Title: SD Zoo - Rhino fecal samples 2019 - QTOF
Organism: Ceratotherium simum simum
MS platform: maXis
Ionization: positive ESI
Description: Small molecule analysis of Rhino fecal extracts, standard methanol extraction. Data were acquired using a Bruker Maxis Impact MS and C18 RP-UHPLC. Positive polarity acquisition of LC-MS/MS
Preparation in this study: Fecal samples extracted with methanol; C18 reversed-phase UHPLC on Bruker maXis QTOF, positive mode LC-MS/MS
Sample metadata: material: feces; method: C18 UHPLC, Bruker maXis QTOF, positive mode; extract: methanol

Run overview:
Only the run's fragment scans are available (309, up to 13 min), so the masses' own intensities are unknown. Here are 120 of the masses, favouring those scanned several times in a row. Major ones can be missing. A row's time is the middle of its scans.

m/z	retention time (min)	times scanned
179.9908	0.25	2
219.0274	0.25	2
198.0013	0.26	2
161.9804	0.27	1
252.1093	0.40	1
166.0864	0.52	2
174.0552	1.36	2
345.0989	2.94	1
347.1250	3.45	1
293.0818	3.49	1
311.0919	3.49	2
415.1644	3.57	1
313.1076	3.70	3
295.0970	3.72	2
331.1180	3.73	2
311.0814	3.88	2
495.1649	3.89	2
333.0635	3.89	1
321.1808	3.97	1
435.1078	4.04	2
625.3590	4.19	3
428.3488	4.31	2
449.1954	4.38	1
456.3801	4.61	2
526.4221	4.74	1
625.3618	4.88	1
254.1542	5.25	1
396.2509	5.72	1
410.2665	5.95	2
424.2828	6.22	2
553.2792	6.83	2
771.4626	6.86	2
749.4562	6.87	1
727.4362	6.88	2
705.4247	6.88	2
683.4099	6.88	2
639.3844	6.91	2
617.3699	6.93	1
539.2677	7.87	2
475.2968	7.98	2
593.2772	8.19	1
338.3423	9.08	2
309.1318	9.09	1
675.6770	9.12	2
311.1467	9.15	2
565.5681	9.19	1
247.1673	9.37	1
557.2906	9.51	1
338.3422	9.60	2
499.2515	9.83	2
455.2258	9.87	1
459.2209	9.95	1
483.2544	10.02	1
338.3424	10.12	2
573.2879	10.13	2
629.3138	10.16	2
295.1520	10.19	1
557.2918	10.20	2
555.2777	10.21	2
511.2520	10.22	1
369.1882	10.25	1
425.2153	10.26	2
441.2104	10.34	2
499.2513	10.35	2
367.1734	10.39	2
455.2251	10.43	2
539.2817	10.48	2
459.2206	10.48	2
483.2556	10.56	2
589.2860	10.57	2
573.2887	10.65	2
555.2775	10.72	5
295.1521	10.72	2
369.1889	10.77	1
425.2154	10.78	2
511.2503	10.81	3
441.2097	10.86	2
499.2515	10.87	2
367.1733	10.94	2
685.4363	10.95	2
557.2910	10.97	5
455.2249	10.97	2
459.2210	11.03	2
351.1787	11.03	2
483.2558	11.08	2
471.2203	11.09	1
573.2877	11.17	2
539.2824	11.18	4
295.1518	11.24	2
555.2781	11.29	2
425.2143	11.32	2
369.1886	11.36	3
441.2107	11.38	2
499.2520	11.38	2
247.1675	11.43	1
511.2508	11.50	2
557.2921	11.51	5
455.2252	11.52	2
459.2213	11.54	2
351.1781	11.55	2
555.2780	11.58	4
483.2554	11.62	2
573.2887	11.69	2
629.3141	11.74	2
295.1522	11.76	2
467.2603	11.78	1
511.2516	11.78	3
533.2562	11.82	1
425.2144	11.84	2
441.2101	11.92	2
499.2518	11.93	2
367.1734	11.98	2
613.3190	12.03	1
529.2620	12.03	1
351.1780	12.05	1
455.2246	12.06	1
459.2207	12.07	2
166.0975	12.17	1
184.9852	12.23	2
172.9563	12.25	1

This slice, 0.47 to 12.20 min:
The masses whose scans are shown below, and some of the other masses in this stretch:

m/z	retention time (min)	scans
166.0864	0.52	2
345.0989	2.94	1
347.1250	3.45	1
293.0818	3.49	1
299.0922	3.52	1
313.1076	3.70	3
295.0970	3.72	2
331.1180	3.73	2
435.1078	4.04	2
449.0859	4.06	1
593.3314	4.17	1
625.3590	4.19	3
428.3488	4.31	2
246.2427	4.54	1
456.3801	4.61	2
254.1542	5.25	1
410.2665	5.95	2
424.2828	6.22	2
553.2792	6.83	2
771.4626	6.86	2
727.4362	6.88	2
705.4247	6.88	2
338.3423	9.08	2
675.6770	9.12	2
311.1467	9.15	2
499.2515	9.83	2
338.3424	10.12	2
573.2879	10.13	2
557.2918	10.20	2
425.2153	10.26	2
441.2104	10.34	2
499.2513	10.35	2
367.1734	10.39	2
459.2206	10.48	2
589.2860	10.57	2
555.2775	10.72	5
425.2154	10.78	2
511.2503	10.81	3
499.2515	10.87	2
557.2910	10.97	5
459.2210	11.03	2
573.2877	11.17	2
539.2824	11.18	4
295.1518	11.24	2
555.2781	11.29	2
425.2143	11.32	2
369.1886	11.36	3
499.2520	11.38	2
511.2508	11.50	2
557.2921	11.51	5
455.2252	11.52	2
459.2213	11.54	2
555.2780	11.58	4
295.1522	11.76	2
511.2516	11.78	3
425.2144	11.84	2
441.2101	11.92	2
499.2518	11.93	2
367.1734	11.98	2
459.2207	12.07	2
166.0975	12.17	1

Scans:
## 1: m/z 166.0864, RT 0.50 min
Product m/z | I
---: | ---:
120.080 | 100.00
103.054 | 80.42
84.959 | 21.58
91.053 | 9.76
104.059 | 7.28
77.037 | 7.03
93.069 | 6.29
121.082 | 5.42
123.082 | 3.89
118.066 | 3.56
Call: Phenylalanine, NC(Cc1ccccc1)C(=O)O; C9H11NO2, [M+H]+. No standard was run. Likely class: Carboxylic acids and derivatives.
Chance of each structure for C9H11NO2 [M+H]+:
- Phenylalanine, NC(Cc1ccccc1)C(=O)O (92%)
- something else (8%)
Peak formulas, by exact mass:
- 91.053: C7H7+ benzyl/tropylium
- 93.069: C7H9+ (loss of C2H3NO2)
- 103.054: C8H7+ (loss of CH5NO2)
- 120.080: C8H10N+ phenylalanine immonium

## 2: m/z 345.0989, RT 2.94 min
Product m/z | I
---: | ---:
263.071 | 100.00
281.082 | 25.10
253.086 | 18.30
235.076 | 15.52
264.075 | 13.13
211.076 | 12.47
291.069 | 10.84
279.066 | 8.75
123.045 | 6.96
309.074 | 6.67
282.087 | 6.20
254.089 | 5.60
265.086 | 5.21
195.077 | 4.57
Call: Likely formula C18H16O7 ([M+H]+, ion C18H17O7+).
Peak formulas, by exact mass:
- 211.076: C14H11O2+ (loss of C4H6O5)
- 235.076: C16H11O2+ (loss of C2H6O5)
- 253.086: C16H13O3+ (loss of C2H4O4)
- 263.071: C17H11O3+
- 265.086: C17H13O3+ (loss of CH4O4)
- 279.066: C17H11O4+
- 281.082: C17H13O4+ (loss of CH2O2 + H2O)
- 309.074: C18H13O5+ (loss of 2 H2O)

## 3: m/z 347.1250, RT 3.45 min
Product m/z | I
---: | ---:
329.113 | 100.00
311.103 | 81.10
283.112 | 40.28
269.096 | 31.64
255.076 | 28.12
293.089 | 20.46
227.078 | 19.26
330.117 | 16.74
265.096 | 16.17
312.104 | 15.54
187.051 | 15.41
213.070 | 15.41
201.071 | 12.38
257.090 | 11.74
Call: Likely formula C17H18N2O6 ([M+H]+, ion C17H19N2O6+).
Peak formulas, by exact mass:
- 187.051: C10H7N2O2+ (loss of C7H12O4)
- 201.071: C16H9+
- 255.076: C14H11N2O3+ (loss of C3H8O3)
- 265.096: C16H13N2O2+
- 311.103: C17H15N2O4+ (loss of 2 H2O)
- 329.113: C17H17N2O5+ (loss of H2O)

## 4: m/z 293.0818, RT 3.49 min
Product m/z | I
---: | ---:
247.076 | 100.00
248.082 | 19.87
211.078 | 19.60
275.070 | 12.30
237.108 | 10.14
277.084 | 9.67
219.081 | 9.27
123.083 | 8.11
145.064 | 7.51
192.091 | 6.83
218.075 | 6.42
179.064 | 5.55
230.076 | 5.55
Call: Ion formula C18H13O4+; adduct and structure open.
Peak formulas, by exact mass:
- 145.064: C10H9O+ (loss of C8H4O3)
- 219.081: C16H11O+ (loss of C2H2O3)
- 247.076: C17H11O2+ (loss of CH2O2)
- 275.070: C18H11O3+ (loss of H2O)

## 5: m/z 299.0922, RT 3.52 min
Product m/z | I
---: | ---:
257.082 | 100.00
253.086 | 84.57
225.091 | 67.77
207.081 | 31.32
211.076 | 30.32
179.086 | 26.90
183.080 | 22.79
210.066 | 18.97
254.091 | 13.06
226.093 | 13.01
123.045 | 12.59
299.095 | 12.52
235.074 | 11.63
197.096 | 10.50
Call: Ion formula C17H15O5+; adduct and structure open.
Peak formulas, by exact mass:
- 179.086: C14H11+ (loss of C3H4O5)
- 183.080: C13H11O+ (loss of C4H4O4)
- 197.096: C14H13O+ (loss of C3H2O4)
- 207.081: C15H11O+ (loss of C2H4O4)
- 211.076: C14H11O2+ (loss of C3H4O3)
- 225.091: C15H13O2+ (loss of C2H2O3)
- 235.074: C16H11O2+ (loss of CH2O2 + H2O)
- 253.086: C16H13O3+ (loss of CH2O2)
- 257.082: C15H13O4+ (loss of C2H2O)
- 299.095: precursor

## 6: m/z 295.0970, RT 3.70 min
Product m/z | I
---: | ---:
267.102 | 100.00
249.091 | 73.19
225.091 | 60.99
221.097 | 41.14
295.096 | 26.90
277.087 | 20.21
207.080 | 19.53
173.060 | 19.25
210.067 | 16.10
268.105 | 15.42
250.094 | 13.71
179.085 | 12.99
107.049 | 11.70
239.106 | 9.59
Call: Ion formula C18H15O4+; adduct and structure open.
Peak formulas, by exact mass:
- 107.049: C7H7O+ (loss of C11H8O3)
- 173.060: C11H9O2+ (loss of C7H6O2)
- 179.085: C14H11+ (loss of C4H4O4)
- 207.080: C15H11O+ (loss of C3H4O3)
- 221.097: C16H13O+ (loss of C2H2O3)
- 225.091: C15H13O2+ (loss of C3H2O2)
- 239.106: C16H15O2+ (loss of C2O2)
- 249.091: C17H13O2+ (loss of CH2O2)
- 267.102: C17H15O3+ (loss of CO)
- 277.087: C18H13O3+ (loss of H2O)
- 295.096: precursor

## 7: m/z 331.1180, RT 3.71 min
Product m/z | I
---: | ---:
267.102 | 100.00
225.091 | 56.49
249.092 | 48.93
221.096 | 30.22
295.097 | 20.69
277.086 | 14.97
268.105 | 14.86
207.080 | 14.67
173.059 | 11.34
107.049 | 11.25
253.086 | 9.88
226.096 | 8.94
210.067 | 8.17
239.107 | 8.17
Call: Likely formula C18H18O6 ([M+H]+, ion C18H19O6+).
Peak formulas, by exact mass:
- 107.049: C7H7O+
- 173.059: C11H9O2+ (loss of C7H10O4)
- 207.080: C15H11O+ (loss of C3H8O5)
- 221.096: C16H13O+ (loss of C2H6O5)
- 225.091: C15H13O2+ (loss of C3H6O4)
- 239.107: C16H15O2+ (loss of C2H4O4)
- 249.092: C17H13O2+
- 253.086: C16H13O3+ (loss of C2H6O3)
- 267.102: C17H15O3+ (loss of CH2O2 + H2O)
- 277.086: C18H13O3+ (loss of 3 H2O)
- 295.097: C18H15O4+ (loss of 2 H2O)

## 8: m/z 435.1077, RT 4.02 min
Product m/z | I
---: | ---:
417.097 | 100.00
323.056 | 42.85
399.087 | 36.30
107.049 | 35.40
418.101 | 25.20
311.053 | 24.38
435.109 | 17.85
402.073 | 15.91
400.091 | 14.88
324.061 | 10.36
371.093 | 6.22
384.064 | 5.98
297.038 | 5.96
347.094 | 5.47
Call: Likely formula C24H18O8 ([M+H]+, ion C24H19O8+).
Peak formulas, by exact mass:
- 107.049: C7H7O+
- 297.038: C16H9O6+ (loss of C8H10O2)
- 311.053: C17H11O6+ (loss of C7H8O2)
- 323.056: C18H11O6+ (loss of C6H8O2)
- 347.094: C21H15O5+ (loss of C3H4O3)
- 371.093: C23H15O5+ (loss of CH2O2 + H2O)
- 399.087: C24H15O6+ (loss of 2 H2O)
- 417.097: C24H17O7+ (loss of H2O)
- 435.109: precursor

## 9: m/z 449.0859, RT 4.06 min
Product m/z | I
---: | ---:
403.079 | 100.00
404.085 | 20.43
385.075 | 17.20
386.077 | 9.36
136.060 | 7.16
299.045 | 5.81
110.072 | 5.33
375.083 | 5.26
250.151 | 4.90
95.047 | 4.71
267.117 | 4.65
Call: Likely formula C24H16O9 ([M+H]+, ion C24H17O9+).
Chance of each structure for C24H16O9 [M+H]+:
- CC(C(=O)O)c1c(O)cc2c(c1C(=O)O)C1(OC(=O)c3ccccc31)c1ccc(O)cc1O2 (4%)
- 11-O-Demethyl-6-deoxypradinone I, Cc1cc2c(c(O)c1C(=O)O)-c1c(cc3c(c1O)C(=O)c1cc(O)cc(O)c1C3=O)CC2O (4%)
- CC(C(=O)O)c1ccc2c(c1C(=O)O)C(=O)OC21c2ccc(O)cc2Oc2cc(O)ccc21 (4%)
- something else (88%)
Peak formulas, by exact mass:
- 403.079: C23H15O7+ (loss of CH2O2)

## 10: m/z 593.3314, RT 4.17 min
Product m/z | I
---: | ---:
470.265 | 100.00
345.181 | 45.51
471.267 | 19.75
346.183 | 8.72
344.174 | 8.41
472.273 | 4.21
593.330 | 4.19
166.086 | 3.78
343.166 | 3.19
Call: Likely formula C33H44N4O6 ([M+H]+, ion C33H45N4O6+). Likely class: Tetrapyrroles and derivatives.
Chance of each structure for C33H44N4O6 [M+H]+:
- Urobilinogen, CCC1=C(C)C(Cc2[nH]c(Cc3[nH]c(CC4NC(=O)C(C)=C4CC)c(C)c3CCC(=O)O)c(CCC(=O)O)c2C)NC1=O (49%)
- CCC1=C(C)C(Cc2[nH]c(Cc3[nH]c(CC4NC(=O)C(CC)=C4C)c(C)c3CCC(=O)O)c(CCC(=O)O)c2C)NC1=O (3%)
- CCC=C(C)C(Cc1[nH]c(C=C2N=C(CC3NC(=O)C(C)=C3CC)C(C)=C2CCC(=O)O)c(CCC(=O)O)c1C)NC=O (3%)
- something else (45%)
Peak formulas, by exact mass:
- 345.181: C19H25N2O4+
- 470.265: C26H36N3O5+ (loss of C7H9NO)
- 593.330: precursor

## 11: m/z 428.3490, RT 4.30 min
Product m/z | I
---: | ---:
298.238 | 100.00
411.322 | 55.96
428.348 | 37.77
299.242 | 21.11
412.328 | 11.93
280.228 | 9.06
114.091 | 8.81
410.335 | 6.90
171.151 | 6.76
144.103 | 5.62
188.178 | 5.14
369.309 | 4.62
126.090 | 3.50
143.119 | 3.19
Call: Likely formula C23H45N3O4 ([M+H]+, ion C23H46N3O4+). Likely class: Fatty Acyls.
Chance of each structure for C23H45N3O4 [M+H]+:
- CC(=O)NCCCCNCCCNC(=O)CCCCCCCCCCCCC(=O)O (in silico) (20%)
- CC(=O)NCCCNCCCCNC(=O)CCCCCCCCCCCCC(=O)O (in silico) (4%)
- something else (76%)
Peak formulas, by exact mass:
- 114.091: C6H12NO+
- 144.103: C7H14NO2+
- 171.151: C9H19N2O+
- 280.228: C17H30NO2+ (loss of C6H16N2O2)
- 298.238: C17H32NO3+ (loss of C6H14N2O)
- 369.309: C21H41N2O3+ (loss of C2H5NO)
- 410.335: C23H44N3O3+ (loss of H2O)
- 411.322: C23H43N2O4+ (loss of NH3)
- 428.348: precursor

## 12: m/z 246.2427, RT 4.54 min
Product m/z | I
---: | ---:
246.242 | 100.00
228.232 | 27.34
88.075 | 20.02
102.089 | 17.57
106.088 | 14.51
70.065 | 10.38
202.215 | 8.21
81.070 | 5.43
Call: Ion formula C14H32NO2+; adduct and structure open.
Peak formulas, by exact mass:
- 81.070: C6H9+
- 202.215: C12H28NO+ (loss of C2H4O)
- 228.232: C14H30NO+ (loss of H2O)
- 246.242: precursor

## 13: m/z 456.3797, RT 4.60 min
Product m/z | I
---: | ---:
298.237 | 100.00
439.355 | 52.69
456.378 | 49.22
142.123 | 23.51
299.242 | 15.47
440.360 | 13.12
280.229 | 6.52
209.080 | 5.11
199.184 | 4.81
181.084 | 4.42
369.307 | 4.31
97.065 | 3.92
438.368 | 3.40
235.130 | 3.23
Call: Likely formula C25H49N3O4 ([M+H]+, ion C25H50N3O4+). Likely class: Fatty Acyls.
Peak formulas, by exact mass:
- 142.123: C8H16NO+
- 280.229: C17H30NO2+ (loss of C8H20N2O2)
- 298.237: C17H32NO3+ (loss of C8H18N2O)
- 439.355: C25H47N2O4+ (loss of NH3)
- 456.378: precursor

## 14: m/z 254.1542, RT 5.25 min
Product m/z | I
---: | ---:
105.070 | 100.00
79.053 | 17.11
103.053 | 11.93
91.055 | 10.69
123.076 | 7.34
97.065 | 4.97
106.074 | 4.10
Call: Ion formula C17H20NO+; adduct and structure open.
Peak formulas, by exact mass:
- 79.053: C6H7+ (loss of C11H13NO)
- 91.055: C7H7+ (loss of C10H13NO)
- 97.065: C6H9O+ (loss of C11H11N)
- 103.053: C8H7+ (loss of C9H13NO)
- 105.070: C8H9+ (loss of C9H11NO)

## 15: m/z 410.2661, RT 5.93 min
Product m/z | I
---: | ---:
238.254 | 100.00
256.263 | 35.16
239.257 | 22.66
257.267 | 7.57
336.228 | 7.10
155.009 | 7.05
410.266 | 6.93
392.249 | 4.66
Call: [M+H]+ of LPE O-14:1, C19H40NO6P.
Peak formulas, by exact mass:
- 238.254: C16H32N+ (loss of C3H9O6P)
- 256.263: C16H34NO+ (loss of C3H7O5P)
- 336.228: C16H35NO4P+ (loss of C3H6O2)
- 410.266: precursor

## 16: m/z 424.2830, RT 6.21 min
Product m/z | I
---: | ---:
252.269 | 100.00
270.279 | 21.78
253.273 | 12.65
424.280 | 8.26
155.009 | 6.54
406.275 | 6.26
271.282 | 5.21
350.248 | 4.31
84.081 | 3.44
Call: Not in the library, but it fragments like LPE O-16:1 offset by -14.0157 = -CH2. 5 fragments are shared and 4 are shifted. Ion C20H43NO6P+, neutral C20H42NO6P. Probably one CH2 fewer (demethylated form or lower homolog); the site is not known. Treat the relationship as a lead only.
Peak formulas, by exact mass:
- 84.081: C5H10N+
- 155.009: C3H8O5P+
- 252.269: C17H34N+ (loss of C3H9O6P)
- 270.279: C17H36NO+ (loss of C3H7O5P)
- 350.248: C17H37NO4P+ (loss of C3H6O2)
- 406.275: C20H41NO5P+ (loss of H2O)
- 424.280: precursor

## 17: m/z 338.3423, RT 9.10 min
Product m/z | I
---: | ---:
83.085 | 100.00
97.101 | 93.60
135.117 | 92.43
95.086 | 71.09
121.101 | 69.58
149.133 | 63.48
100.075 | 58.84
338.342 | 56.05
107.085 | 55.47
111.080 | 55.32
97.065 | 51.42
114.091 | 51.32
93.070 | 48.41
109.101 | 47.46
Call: Ion formula C22H44NO+; adduct and structure open. Likely class: Fatty Acyls.
Peak formulas, by exact mass:
- 83.085: C6H11+
- 93.070: C7H9+
- 95.086: C7H11+
- 97.065: C6H9O+
- 97.101: C7H13+
- 100.075: C5H10NO+
- 107.085: C8H11+
- 109.101: C8H13+
- 111.080: C7H11O+
- 114.091: C6H12NO+
- 121.101: C9H13+
- 135.117: C10H15+
- 149.133: C11H17+
- 338.342: precursor

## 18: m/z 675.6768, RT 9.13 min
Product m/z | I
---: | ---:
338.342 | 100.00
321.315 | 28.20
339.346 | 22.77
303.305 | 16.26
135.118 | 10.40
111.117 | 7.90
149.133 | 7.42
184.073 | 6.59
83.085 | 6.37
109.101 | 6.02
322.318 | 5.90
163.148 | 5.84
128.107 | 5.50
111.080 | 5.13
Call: Ion formula C44H87N2O2+; adduct and structure open. Likely class: Fatty Acyls.
Peak formulas, by exact mass:
- 83.085: C6H11+
- 109.101: C8H13+
- 111.080: C7H11O+
- 111.117: C8H15+
- 128.107: C7H14NO+
- 135.118: C10H15+
- 149.133: C11H17+
- 163.148: C12H19+
- 303.305: C22H39+
- 321.315: C22H41O+
- 338.342: C22H44NO+

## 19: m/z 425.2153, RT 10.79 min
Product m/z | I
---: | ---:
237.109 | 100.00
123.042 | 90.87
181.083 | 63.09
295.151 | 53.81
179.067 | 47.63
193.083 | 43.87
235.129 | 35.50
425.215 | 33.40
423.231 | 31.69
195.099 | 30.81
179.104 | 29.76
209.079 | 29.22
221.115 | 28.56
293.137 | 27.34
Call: Likely formula C20H34O8 ([M+Na]+, ion C20H34NaO8+).
Peak formulas, by exact mass:
- 179.104: C9H16NaO2+
- 221.115: C11H18NaO3+
- 293.137: C14H22NaO5+ (loss of C6H12O3)
- 425.215: precursor

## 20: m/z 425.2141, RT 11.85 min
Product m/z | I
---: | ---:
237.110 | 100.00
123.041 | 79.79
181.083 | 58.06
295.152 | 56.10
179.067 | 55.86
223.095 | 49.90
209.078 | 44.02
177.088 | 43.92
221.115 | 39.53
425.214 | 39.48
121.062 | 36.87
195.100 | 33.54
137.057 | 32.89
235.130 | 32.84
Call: Likely formula C20H34O8 ([M+Na]+, ion C20H34NaO8+).
Peak formulas, by exact mass:
- 221.115: C11H18NaO3+
- 425.214: precursor

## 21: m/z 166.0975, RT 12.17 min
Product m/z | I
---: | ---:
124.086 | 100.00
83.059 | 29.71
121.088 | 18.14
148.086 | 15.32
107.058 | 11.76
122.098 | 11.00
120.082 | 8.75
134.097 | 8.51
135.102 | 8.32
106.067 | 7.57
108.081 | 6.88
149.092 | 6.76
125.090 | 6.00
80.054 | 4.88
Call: Likely formula C8H11N3O ([M+H]+, ion C8H12N3O+).
Peak formulas, by exact mass:
- 83.059: C4H7N2+ (loss of C4H5NO)
- 108.081: C7H10N+ (loss of CH2N2O)
- 124.086: C6H10N3+ (loss of C2H2O)
- 148.086: C8H10N3+ (loss of H2O)

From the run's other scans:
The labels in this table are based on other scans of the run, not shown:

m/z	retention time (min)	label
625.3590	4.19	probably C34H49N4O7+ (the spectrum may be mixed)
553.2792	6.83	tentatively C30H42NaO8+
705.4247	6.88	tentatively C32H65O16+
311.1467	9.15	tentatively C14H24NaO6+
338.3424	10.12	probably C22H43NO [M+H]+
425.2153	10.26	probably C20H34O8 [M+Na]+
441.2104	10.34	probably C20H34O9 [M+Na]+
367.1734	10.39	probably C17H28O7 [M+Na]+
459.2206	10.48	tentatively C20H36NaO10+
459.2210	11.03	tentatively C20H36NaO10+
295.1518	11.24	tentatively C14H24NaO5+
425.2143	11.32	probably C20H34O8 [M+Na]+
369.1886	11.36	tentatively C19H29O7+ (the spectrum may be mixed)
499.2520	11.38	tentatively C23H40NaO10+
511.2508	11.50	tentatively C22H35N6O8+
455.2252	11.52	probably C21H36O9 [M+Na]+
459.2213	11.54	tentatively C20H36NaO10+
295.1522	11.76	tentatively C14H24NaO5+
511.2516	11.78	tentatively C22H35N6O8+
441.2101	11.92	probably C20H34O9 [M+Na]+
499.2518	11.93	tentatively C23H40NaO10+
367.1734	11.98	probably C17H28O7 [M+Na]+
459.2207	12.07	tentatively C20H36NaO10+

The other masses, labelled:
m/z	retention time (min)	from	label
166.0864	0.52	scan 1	Phenylalanine, C9H11NO2 [M+H]+
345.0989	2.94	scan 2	probably C18H16O7 [M+H]+
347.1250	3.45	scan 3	probably C17H18N2O6 [M+H]+
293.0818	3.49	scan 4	C18H13O4+
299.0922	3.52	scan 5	C17H15O5+
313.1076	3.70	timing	probably [M+H-H2O]+ of the molecule that gives 331.1180 (C18H18O6)
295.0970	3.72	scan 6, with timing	probably [M+H-2H2O]+ of the molecule that gives 331.1180 (C18H18O6)
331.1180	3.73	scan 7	probably C18H18O6 [M+H]+
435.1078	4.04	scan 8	probably C24H18O8 [M+H]+
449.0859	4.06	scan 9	probably C24H16O9 [M+H]+
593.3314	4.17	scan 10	probably C33H44N4O6 [M+H]+
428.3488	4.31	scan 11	probably C23H45N3O4 [M+H]+
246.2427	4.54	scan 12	C14H32NO2+
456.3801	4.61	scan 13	probably C25H49N3O4 [M+H]+
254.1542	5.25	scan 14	C17H20NO+
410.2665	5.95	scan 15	LPE O-14:1, C19H40NO6P [M+H]+
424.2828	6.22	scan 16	C20H43NO6P+
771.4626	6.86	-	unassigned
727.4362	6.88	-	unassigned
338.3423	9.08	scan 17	C22H44NO+
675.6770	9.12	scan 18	C44H87N2O2+
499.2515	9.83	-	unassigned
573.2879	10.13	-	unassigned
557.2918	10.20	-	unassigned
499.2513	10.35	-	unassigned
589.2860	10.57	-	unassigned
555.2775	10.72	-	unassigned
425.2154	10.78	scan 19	probably C20H34O8 [M+Na]+
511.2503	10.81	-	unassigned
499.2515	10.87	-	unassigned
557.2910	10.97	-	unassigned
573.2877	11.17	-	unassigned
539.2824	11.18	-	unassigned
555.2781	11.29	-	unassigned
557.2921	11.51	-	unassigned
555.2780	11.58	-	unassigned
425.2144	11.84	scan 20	probably C20H34O8 [M+Na]+
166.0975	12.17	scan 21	probably C8H11N3O [M+H]+

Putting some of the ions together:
- At 3.73 min, 3 masses probably come from one molecule, C18H18O6: 331.1180 [M+H]+, 313.1076 [M+H-H2O]+ and 295.0970 [M+H-2H2O]+.